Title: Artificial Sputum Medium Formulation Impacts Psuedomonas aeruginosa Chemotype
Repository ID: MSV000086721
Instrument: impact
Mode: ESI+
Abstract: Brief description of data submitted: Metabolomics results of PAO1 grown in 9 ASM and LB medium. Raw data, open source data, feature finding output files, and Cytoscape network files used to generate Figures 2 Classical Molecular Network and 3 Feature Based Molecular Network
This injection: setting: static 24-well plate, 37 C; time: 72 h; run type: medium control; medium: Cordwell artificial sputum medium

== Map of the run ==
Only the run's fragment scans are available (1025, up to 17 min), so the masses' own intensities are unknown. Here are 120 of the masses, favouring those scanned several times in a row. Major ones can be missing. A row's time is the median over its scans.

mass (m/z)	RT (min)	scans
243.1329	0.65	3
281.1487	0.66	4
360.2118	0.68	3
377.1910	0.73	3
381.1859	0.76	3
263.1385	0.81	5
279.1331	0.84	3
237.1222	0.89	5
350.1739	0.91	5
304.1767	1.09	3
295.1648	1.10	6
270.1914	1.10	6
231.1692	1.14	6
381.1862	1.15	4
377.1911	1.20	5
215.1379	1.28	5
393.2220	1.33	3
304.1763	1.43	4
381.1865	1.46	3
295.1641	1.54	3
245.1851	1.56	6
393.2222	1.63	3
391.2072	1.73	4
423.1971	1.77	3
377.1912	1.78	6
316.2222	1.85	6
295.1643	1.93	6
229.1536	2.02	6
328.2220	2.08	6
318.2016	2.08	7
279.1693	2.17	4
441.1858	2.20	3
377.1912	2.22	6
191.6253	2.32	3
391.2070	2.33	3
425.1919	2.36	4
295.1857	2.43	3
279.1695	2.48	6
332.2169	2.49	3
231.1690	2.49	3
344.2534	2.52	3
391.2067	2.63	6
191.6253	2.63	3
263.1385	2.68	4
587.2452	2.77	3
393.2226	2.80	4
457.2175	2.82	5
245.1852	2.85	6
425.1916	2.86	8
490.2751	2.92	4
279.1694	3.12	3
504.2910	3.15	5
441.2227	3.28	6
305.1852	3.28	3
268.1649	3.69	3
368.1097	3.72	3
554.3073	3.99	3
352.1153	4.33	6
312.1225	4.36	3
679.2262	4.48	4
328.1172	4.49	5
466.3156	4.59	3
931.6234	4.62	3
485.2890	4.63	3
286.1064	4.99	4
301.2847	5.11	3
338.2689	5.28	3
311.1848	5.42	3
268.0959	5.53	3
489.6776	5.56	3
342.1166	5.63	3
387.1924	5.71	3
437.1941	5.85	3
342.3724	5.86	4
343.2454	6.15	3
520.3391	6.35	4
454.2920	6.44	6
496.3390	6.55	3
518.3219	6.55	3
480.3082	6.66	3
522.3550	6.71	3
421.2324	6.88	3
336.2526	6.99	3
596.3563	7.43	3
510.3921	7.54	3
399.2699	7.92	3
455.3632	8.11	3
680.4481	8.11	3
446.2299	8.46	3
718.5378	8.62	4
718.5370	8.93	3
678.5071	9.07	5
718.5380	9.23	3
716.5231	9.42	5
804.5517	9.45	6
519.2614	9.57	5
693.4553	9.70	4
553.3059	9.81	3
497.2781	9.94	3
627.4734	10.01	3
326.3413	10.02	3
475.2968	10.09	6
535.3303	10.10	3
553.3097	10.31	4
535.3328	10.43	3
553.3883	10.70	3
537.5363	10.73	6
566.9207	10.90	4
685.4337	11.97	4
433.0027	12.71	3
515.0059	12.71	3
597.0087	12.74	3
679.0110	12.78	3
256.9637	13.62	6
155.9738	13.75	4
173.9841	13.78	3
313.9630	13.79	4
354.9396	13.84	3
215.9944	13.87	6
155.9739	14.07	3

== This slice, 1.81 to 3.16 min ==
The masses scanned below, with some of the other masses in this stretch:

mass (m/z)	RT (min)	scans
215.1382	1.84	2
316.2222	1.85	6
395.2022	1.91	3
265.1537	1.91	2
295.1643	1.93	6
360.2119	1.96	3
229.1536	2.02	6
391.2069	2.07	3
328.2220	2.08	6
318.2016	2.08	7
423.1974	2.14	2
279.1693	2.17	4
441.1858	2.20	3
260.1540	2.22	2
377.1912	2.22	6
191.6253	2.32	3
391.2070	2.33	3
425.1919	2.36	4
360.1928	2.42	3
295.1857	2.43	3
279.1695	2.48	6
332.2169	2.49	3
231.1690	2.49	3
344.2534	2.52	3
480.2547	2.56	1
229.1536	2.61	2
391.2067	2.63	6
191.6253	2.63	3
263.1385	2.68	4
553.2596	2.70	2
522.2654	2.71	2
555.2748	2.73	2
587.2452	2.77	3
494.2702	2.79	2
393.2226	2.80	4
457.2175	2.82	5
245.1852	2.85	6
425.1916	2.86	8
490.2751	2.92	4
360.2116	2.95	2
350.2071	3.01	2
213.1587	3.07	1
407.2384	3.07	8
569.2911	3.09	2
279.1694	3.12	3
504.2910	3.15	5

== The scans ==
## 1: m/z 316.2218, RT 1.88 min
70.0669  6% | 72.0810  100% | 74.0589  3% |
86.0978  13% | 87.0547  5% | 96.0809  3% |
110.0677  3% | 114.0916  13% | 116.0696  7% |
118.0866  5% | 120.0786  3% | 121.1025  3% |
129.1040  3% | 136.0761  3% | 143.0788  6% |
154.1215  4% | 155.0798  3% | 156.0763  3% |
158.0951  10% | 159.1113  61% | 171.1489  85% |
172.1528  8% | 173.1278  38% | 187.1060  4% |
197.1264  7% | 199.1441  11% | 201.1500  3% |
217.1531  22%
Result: Ion C15H30N3O4+, likely [M+H]+ of C15H29N3O4; structure open. Confidence 0.95.
Possible structures for C15H29N3O4 [M+H]+ (probability): 23% CC(C)C(N)C(=O)NC(C(=O)NC(C(=O)O)C(C)C)C(C)C; 77% something else
Assigned peaks: m/z 199.1441 C10H19N2O2+; m/z 173.1278 C8H17N2O2+; m/z 171.1489 C9H19N2O+; m/z 154.1215 C9H16NO+; m/z 118.0866 C5H12NO2+; m/z 116.0696 C5H10NO2+; m/z 114.0916 C6H12NO+; m/z 87.0547 C3H7N2O+; m/z 72.0810 C4H10N+

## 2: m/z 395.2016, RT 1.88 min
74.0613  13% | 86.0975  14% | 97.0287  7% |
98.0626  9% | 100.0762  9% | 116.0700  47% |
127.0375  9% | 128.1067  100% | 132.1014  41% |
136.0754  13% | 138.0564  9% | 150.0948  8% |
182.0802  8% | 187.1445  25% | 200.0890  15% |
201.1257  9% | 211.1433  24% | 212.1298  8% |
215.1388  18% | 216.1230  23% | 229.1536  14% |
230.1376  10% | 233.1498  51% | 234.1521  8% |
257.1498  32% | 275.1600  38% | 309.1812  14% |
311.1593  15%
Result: Ion formula C16H31N2O9+; adduct and structure open. Another ion of the same compound would help confirm this. Confidence 0.91.
Assigned peaks: m/z 311.1593 C15H23N2O5+; m/z 275.1600 C12H23N2O5+; m/z 257.1498 C12H21N2O4+; m/z 233.1498 C10H21N2O4+; m/z 230.1376 C11H20NO4+; m/z 229.1536 C11H21N2O3+; m/z 216.1230 C10H18NO4+; m/z 215.1388 C10H19N2O3+; m/z 211.1433 C11H19N2O2+; m/z 187.1445 C9H19N2O2+; m/z 182.0802 C9H12NO3+; m/z 136.0754 C8H10NO+; m/z 132.1014 C6H14NO2+; m/z 128.1067 C7H14NO+; m/z 116.0700 C5H10NO2+; m/z 100.0762 C5H10NO+; m/z 97.0287 C5H5O2+

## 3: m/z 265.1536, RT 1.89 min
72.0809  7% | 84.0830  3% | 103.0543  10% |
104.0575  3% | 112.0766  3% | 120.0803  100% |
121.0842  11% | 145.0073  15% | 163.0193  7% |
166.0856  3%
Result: Ion C14H21N2O3+, likely [M+H]+ of C14H20N2O3; structure open. Confidence 0.95.
Assigned peaks: m/z 120.0803 C8H10N+; m/z 103.0543 C8H7+; m/z 72.0809 C4H10N+

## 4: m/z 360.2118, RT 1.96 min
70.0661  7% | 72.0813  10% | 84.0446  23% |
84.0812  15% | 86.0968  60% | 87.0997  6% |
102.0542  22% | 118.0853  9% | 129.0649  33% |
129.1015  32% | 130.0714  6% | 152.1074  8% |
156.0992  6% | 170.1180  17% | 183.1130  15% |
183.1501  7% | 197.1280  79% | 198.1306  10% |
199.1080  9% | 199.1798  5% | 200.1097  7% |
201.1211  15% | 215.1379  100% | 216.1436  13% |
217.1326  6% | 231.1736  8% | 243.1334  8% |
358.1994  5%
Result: Ion C16H30N3O6+, likely [M+H]+ of C16H29N3O6; structure open. Confidence 0.96.
Possible structures for C16H29N3O6 [M+H]+ (probability): 12% Glu-Ile-Val, CCC(C)C(NC(=O)C(N)CCC(=O)O)C(=O)NC(C(=O)O)C(C)C; 8% Glu-Leu-Val, CC(C)CC(NC(=O)C(N)CCC(=O)O)C(=O)NC(C(=O)O)C(C)C; 80% something else
Assigned peaks: m/z 243.1334 C11H19N2O4+; m/z 217.1326 C13H17N2O+; m/z 215.1379 C10H19N2O3+; m/z 199.1798 C11H23N2O+; m/z 199.1080 C9H15N2O3+; m/z 197.1280 C10H17N2O2+; m/z 183.1130 C9H15N2O2+; m/z 170.1180 C9H16NO2+; m/z 152.1074 C9H14NO+; m/z 129.1015 C6H13N2O+; m/z 129.0649 C5H9N2O2+; m/z 118.0853 C5H12NO2+; m/z 102.0542 C4H8NO2+; m/z 86.0968 C5H12N+; m/z 84.0812 C5H10N+; m/z 84.0446 C4H6NO+; m/z 72.0813 C4H10N+

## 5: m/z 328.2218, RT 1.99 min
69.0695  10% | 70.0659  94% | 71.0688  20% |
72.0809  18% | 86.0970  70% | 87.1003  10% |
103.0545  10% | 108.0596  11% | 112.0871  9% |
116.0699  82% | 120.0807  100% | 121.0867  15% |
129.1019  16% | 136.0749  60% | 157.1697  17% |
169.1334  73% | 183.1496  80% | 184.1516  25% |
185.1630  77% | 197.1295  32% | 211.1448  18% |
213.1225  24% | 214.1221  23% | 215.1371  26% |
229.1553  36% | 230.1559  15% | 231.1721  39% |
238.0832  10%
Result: Ion C16H30N3O4+, likely [M+H]+ of C16H29N3O4; structure open. Confidence 0.97.
Assigned peaks: m/z 231.1721 C14H21N3+•; m/z 229.1553 C11H21N2O3+; m/z 214.1221 C14H16NO+; m/z 213.1225 C10H17N2O3+; m/z 183.1496 C10H19N2O+; m/z 169.1334 C9H17N2O+; m/z 157.1697 C9H21N2+; m/z 136.0749 C8H10NO+; m/z 129.1019 C6H13N2O+; m/z 120.0807 C8H10N+; m/z 116.0699 C5H10NO2+; m/z 112.0871 C5H10N3+; m/z 103.0545 C8H7+; m/z 86.0970 C5H12N+; m/z 72.0809 C4H10N+; m/z 70.0659 C4H8N+; m/z 69.0695 C5H9+

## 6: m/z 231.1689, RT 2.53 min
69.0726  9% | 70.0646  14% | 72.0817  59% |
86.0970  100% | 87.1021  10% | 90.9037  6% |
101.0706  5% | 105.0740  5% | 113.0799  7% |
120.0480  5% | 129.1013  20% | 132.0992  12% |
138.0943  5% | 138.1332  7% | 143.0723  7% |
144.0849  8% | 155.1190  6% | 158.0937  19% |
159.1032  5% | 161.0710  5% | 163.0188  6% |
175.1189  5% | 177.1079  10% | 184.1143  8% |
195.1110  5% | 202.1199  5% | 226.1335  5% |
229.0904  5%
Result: Ion C11H23N2O3+, likely [M+H]+ of C11H22N2O3; structure open. Confidence 0.71. Likely class: Carboxylic acids and derivatives.
Assigned peaks: m/z 129.1013 C6H13N2O+; m/z 101.0706 C4H9N2O+; m/z 86.0970 C5H12N+; m/z 70.0646 C4H8N+

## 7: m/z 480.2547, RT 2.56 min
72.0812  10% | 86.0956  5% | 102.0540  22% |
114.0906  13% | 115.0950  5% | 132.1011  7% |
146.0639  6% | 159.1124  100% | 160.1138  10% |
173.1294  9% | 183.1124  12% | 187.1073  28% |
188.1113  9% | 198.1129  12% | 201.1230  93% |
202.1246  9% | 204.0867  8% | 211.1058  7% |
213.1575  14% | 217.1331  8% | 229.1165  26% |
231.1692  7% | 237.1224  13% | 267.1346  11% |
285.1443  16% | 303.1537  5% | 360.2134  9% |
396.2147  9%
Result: Ion C20H38N3O10+, likely [M+H]+ of C20H37N3O10; structure open. Confidence 0.75.
Assigned peaks: m/z 360.2134 C16H30N3O6+; m/z 303.1537 C13H23N2O6+; m/z 285.1443 C13H21N2O5+; m/z 237.1224 C12H17N2O3+; m/z 231.1692 C11H23N2O3+; m/z 217.1331 C13H17N2O+; m/z 204.0867 C8H14NO5+; m/z 201.1230 C9H17N2O3+; m/z 198.1129 C10H16NO3+; m/z 187.1073 C8H15N2O3+; m/z 183.1124 C9H15N2O2+; m/z 159.1124 C7H15N2O2+; m/z 132.1011 C6H14NO2+; m/z 114.0906 C6H12NO+; m/z 102.0540 C4H8NO2+; m/z 86.0956 C5H12N+; m/z 72.0812 C4H10N+

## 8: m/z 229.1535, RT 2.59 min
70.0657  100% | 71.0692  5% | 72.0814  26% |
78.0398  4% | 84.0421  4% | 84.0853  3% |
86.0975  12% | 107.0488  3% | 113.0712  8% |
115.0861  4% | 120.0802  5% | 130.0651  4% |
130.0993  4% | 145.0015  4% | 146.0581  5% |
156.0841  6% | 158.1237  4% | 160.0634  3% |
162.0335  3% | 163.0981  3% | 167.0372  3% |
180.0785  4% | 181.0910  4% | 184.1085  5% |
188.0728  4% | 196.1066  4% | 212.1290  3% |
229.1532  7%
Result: Ion C11H21N2O3+, likely [M+H]+ of C11H20N2O3; structure open. Confidence 0.79. Likely class: Carboxylic acids and derivatives.
Assigned peaks: m/z 229.1532 precursor; m/z 130.0651 C9H8N+; m/z 120.0802 C8H10N+; m/z 115.0861 C5H11N2O+; m/z 113.0712 C5H9N2O+; m/z 72.0814 C4H10N+; m/z 70.0657 C4H8N+

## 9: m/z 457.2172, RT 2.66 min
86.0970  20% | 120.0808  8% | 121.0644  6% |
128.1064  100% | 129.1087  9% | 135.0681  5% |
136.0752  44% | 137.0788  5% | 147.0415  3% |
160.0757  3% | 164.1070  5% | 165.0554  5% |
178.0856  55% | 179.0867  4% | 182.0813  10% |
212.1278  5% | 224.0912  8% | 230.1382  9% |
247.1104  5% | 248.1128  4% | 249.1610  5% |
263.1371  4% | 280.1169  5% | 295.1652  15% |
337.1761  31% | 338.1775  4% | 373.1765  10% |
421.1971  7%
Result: Ion formula probably C21H33N2O9+. This scan alone may not settle the call. Confidence 0.70.
Assigned peaks: m/z 421.1971 C21H29N2O7+; m/z 373.1765 C20H25N2O5+; m/z 337.1761 C17H25N2O5+; m/z 295.1652 C15H23N2O4+; m/z 280.1169 C14H18NO5+; m/z 247.1104 C18H15O+; m/z 230.1382 C11H20NO4+; m/z 224.0912 C11H14NO4+; m/z 212.1278 C11H18NO3+; m/z 182.0813 C9H12NO3+; m/z 178.0856 C10H12NO2+; m/z 164.1070 C10H14NO+; m/z 136.0752 C8H10NO+; m/z 128.1064 C7H14NO+; m/z 121.0644 C8H9O+; m/z 120.0808 C8H10N+; m/z 86.0970 C5H12N+

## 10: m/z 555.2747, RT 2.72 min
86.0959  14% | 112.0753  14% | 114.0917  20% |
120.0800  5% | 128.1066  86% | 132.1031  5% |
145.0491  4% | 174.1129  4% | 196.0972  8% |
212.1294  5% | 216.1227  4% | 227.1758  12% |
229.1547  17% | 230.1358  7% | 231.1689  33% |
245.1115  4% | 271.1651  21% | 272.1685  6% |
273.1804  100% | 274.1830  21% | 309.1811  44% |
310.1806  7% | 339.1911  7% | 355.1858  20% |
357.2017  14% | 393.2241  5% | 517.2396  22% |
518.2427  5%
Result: Mass differences fit C12H20O10 to 231.1689. By mass alone: 128.1066 C7H14NO+, 114.0917 C6H12NO+, 112.0753 C6H10NO+, 86.0959 C5H12N+. No formula scored well. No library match.

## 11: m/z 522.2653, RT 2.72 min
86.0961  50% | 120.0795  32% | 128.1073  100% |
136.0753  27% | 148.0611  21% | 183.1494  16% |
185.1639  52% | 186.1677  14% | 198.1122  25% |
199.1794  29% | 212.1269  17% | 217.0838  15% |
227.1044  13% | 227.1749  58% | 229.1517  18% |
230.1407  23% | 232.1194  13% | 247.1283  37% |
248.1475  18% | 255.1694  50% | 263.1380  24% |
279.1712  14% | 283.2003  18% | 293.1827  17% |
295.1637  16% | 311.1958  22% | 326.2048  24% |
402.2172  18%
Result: By mass alone: 136.0753 C8H10NO+, 128.1073 C7H14NO+, 86.0961 C5H12N+. Often a marker: 136.0753 (tyrosine immonium), 86.0961 (leucine or isoleucine immonium); isomers are possible. No formula scored well. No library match.

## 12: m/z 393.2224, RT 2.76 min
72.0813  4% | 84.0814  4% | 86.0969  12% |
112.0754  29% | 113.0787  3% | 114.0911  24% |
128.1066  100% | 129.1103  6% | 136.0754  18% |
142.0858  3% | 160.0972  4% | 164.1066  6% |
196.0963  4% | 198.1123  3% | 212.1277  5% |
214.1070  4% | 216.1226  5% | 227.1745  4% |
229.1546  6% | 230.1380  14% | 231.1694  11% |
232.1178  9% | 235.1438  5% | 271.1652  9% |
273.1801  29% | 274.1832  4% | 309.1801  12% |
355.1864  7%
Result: Ion formula probably C17H33N2O8+. Confidence 0.68.
Assigned peaks: m/z 309.1801 C16H25N2O4+; m/z 273.1801 C13H25N2O4+; m/z 271.1652 C13H23N2O4+; m/z 232.1178 C10H18NO5+; m/z 231.1694 C11H23N2O3+; m/z 230.1380 C11H20NO4+; m/z 229.1546 C11H21N2O3+; m/z 227.1745 C12H23N2O2+; m/z 216.1226 C10H18NO4+; m/z 214.1070 C10H16NO4+; m/z 212.1277 C11H18NO3+; m/z 196.0963 C10H14NO3+; m/z 164.1066 C10H14NO+; m/z 160.0972 C7H14NO3+; m/z 136.0754 C8H10NO+; m/z 128.1066 C7H14NO+; m/z 114.0911 C6H12NO+; m/z 112.0754 C6H10NO+; m/z 86.0969 C5H12N+

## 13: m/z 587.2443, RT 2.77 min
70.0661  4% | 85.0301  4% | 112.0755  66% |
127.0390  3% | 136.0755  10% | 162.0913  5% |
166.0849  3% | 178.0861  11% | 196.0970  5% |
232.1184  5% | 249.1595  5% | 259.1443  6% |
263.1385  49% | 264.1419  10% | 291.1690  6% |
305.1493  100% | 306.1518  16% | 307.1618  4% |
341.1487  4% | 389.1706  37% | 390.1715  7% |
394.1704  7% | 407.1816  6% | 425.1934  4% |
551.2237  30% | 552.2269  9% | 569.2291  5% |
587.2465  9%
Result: Ion formula probably C26H39N2O13+. Confidence 0.52.
Possible structures for C26H38N2O13 [M+H]+ (probability): 10% O=C(O)C(Cc1ccccc1)NC(=O)C1CCCN1CC1(O)OC(CO)C(OC2OC(CO)C(O)C(O)C2O)C1O (in silico); 90% something else
Assigned peaks: m/z 587.2465 precursor; m/z 551.2237 C26H35N2O11+; m/z 407.1816 C20H27N2O7+; m/z 394.1704 C16H28NO10+; m/z 389.1706 C20H25N2O6+; m/z 305.1493 C16H21N2O4+; m/z 291.1690 C16H23N2O3+; m/z 263.1385 C14H19N2O3+; m/z 259.1443 C15H19N2O2+; m/z 249.1595 C14H21N2O2+; m/z 232.1184 C10H18NO5+; m/z 196.0970 C10H14NO3+; m/z 178.0861 C10H12NO2+; m/z 162.0913 C10H12NO+; m/z 136.0755 C8H10NO+; m/z 112.0755 C6H10NO+

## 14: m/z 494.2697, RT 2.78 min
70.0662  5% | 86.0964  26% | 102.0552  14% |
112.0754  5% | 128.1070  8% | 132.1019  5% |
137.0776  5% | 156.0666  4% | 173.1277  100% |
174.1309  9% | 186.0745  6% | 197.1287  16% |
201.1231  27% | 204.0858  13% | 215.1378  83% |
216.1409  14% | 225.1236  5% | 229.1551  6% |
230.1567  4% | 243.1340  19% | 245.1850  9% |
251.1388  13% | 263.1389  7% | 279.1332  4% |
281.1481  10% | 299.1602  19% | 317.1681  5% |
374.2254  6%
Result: Ion C21H40N3O10+, likely [M+H]+ of C21H39N3O10; structure open. Confidence 0.82.
Assigned peaks: m/z 299.1602 C14H23N2O5+; m/z 263.1389 C14H19N2O3+; m/z 251.1388 C13H19N2O3+; m/z 245.1850 C12H25N2O3+; m/z 243.1340 C11H19N2O4+; m/z 229.1551 C11H21N2O3+; m/z 225.1236 C11H17N2O3+; m/z 215.1378 C10H19N2O3+; m/z 204.0858 C8H14NO5+; m/z 201.1231 C9H17N2O3+; m/z 197.1287 C10H17N2O2+; m/z 173.1277 C8H17N2O2+; m/z 132.1019 C6H14NO2+; m/z 128.1070 C7H14NO+; m/z 112.0754 C6H10NO+; m/z 102.0552 C4H8NO2+; m/z 86.0964 C5H12N+

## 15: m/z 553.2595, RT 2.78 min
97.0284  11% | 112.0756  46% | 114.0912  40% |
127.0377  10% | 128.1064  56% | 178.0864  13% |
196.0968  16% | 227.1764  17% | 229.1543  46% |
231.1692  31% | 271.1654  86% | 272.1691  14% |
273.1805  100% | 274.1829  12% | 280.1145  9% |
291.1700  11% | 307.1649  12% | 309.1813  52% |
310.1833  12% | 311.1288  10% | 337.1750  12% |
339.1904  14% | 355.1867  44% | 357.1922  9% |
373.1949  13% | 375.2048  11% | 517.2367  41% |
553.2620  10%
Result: Ion formula probably C24H37N6O9+. This spectrum alone may not be enough to confirm it. Confidence 0.59.
Possible structures for C24H36N6O9 [M+H]+ (probability): 20% NCC(=O)N1CCCC1C(=O)N1CC(O)CC1C(=O)NCC(=O)N1CCCC1C(=O)N1CC(O)CC1C(=O)O; 80% something else
Assigned peaks: m/z 553.2620 precursor; m/z 339.1904 C17H27N2O5+; m/z 337.1750 C17H25N2O5+; m/z 307.1649 C16H23N2O4+; m/z 291.1700 C16H23N2O3+; m/z 280.1145 C9H18N3O7+; m/z 231.1692 C11H23N2O3+; m/z 229.1543 C11H21N2O3+; m/z 196.0968 C10H14NO3+; m/z 178.0864 C10H12NO2+; m/z 128.1064 C7H14NO+; m/z 127.0377 C4H5N3O2+•; m/z 114.0912 C6H12NO+; m/z 112.0756 C6H10NO+; m/z 97.0284 C5H5O2+

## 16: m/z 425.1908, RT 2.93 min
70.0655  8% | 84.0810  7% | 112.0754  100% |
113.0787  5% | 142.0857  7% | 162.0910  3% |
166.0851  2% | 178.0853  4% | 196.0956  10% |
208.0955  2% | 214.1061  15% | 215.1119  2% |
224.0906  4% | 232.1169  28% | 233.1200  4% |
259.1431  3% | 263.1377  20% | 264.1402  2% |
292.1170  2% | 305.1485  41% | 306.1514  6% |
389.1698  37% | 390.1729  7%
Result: Ion C20H29N2O8+, likely [M+H]+ of C20H28N2O8; structure open. Confidence 0.75. Likely class: Carboxylic acids and derivatives.
Possible structures for C20H28N2O8 [M+H]+ (probability): 9% O=C(O)C(Cc1ccccc1)NC(=O)C1CCCN1CC1(O)OC(CO)C(O)C1O (in silico); 6% O=C(O)C(Cc1ccccc1)NC(=O)C1CCCN1CC(=O)C(O)C(O)C(O)CO (in silico); 85% something else
Assigned peaks: m/z 389.1698 C20H25N2O6+; m/z 305.1485 C16H21N2O4+; m/z 263.1377 C14H19N2O3+; m/z 232.1169 C10H18NO5+; m/z 214.1061 C10H16NO4+; m/z 196.0956 C10H14NO3+; m/z 142.0857 C7H12NO2+; m/z 112.0754 C6H10NO+; m/z 84.0810 C5H10N+; m/z 70.0655 C4H8N+

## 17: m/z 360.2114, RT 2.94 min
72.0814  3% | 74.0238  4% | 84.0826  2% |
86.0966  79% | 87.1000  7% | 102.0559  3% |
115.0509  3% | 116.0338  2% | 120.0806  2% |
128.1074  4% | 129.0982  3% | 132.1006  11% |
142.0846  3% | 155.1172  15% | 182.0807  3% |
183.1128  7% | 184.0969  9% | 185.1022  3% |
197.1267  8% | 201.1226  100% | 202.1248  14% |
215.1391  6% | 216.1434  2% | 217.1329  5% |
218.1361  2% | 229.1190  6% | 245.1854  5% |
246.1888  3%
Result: Tentatively Asp-Leu-Ile, CCC(C)C(NC(=O)C(CC(C)C)NC(=O)C(N)CC(=O)O)C(=O)O or a related isomer (C16H29N3O6, [M+H]+). Confidence 0.51.
Assigned peaks: m/z 245.1854 C12H25N2O3+; m/z 217.1329 C13H17N2O+; m/z 215.1391 C10H19N2O3+; m/z 201.1226 C9H17N2O3+; m/z 184.0969 C9H14NO3+; m/z 183.1128 C9H15N2O2+; m/z 155.1172 C8H15N2O+; m/z 86.0966 C5H12N+

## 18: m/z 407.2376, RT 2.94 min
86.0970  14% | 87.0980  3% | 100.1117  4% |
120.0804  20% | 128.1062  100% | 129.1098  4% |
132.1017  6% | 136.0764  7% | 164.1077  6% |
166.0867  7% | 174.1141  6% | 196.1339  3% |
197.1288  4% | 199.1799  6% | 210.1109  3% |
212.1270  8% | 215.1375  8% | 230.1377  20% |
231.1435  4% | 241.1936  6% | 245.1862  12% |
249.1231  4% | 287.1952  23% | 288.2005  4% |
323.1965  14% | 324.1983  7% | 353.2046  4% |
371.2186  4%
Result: Ion C18H35N2O8+, likely [M+H]+ of C18H34N2O8; structure open. This scan alone may not settle the call. Confidence 0.80.
Assigned peaks: m/z 371.2186 C18H31N2O6+; m/z 323.1965 C17H27N2O4+; m/z 287.1952 C14H27N2O4+; m/z 245.1862 C12H25N2O3+; m/z 230.1377 C11H20NO4+; m/z 212.1270 C11H18NO3+; m/z 199.1799 C11H23N2O+; m/z 197.1288 C10H17N2O2+; m/z 166.0867 C9H12NO2+; m/z 164.1077 C10H14NO+; m/z 136.0764 C8H10NO+; m/z 132.1017 C6H14NO2+; m/z 128.1062 C7H14NO+; m/z 120.0804 C8H10N+; m/z 86.0970 C5H12N+

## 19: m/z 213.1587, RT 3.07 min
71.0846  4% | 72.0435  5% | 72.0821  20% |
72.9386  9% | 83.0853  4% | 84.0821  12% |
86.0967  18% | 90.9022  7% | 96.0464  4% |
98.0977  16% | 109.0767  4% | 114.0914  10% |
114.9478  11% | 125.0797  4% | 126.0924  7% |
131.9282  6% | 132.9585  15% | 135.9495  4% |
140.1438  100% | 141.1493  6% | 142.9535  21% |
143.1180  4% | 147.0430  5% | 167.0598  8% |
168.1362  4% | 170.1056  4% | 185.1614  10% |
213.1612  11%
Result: Ion formula probably C11H21N2O2+. Confidence 0.64.
Assigned peaks: m/z 213.1612 precursor; m/z 143.1180 C7H15N2O+; m/z 140.1438 C9H18N+; m/z 114.0914 C6H12NO+; m/z 86.0967 C5H12N+; m/z 83.0853 C6H11+; m/z 72.0435 C3H6NO+

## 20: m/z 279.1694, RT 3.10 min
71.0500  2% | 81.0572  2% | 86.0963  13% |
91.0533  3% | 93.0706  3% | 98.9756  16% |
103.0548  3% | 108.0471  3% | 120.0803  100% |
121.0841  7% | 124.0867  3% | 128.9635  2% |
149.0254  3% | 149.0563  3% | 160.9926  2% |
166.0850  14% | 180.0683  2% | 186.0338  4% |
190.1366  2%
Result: Tentatively Phenylalanylisoleucine, CCC(C)C(NC(=O)C(N)Cc1ccccc1)C(=O)O or a related isomer (C15H22N2O3, [M+H]+). This scan alone may not settle the call. Confidence 0.52.
Assigned peaks: m/z 166.0850 C9H12NO2+; m/z 120.0803 C8H10N+; m/z 86.0963 C5H12N+

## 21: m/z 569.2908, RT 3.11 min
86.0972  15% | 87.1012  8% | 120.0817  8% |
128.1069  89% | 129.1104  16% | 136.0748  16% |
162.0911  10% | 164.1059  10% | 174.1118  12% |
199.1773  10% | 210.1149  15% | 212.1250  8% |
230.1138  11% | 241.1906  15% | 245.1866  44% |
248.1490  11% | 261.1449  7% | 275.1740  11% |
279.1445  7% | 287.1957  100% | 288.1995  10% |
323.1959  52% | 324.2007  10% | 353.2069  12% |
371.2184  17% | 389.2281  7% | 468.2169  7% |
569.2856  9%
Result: Mass differences fit C12H20O10 to 245.1866. By mass alone: 128.1069 C7H14NO+. No formula scored well. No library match.

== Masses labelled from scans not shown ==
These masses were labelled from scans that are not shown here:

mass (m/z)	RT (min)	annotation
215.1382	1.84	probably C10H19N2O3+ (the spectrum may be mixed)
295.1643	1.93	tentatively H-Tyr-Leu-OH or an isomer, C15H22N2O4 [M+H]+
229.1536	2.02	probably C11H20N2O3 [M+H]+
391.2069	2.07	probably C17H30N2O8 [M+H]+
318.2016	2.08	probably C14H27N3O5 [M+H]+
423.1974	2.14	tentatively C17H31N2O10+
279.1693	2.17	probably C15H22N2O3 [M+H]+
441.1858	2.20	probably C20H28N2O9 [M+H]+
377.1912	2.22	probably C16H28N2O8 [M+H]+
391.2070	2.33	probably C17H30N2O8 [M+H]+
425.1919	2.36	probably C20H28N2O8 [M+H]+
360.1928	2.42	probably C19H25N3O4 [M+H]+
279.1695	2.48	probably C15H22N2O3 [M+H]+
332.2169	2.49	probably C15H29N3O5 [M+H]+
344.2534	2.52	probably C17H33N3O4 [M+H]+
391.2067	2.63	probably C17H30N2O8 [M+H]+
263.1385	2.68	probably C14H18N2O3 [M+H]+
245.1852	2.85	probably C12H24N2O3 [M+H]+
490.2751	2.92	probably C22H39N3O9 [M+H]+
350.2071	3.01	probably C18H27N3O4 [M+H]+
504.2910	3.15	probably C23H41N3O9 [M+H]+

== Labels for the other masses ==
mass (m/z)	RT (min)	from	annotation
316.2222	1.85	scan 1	probably C15H29N3O4 [M+H]+
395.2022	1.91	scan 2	probably C16H31N2O9+
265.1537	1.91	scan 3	probably C14H20N2O3 [M+H]+
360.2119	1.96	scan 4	probably C16H29N3O6 [M+H]+
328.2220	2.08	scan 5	probably C16H29N3O4 [M+H]+
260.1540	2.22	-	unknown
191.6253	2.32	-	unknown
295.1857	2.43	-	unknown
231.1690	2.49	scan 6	probably C11H22N2O3 [M+H]+
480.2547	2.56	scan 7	probably C20H37N3O10 [M+H]+
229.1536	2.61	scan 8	probably C11H20N2O3 [M+H]+
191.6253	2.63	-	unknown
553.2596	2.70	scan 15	tentatively C24H37N6O9+
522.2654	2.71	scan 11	unknown
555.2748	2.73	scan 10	unknown
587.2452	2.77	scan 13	tentatively C26H39N2O13+
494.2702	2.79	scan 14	probably C21H39N3O10 [M+H]+
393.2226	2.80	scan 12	tentatively C17H33N2O8+
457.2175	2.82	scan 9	tentatively C21H33N2O9+
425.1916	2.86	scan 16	probably C20H28N2O8 [M+H]+
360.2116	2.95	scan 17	tentatively Asp-Leu-Ile or an isomer, C16H29N3O6 [M+H]+
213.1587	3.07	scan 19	tentatively C11H21N2O2+
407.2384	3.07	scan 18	probably C18H34N2O8 [M+H]+
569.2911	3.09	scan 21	unknown
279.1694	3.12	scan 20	tentatively Phenylalanylisoleucine or an isomer, C15H22N2O3 [M+H]+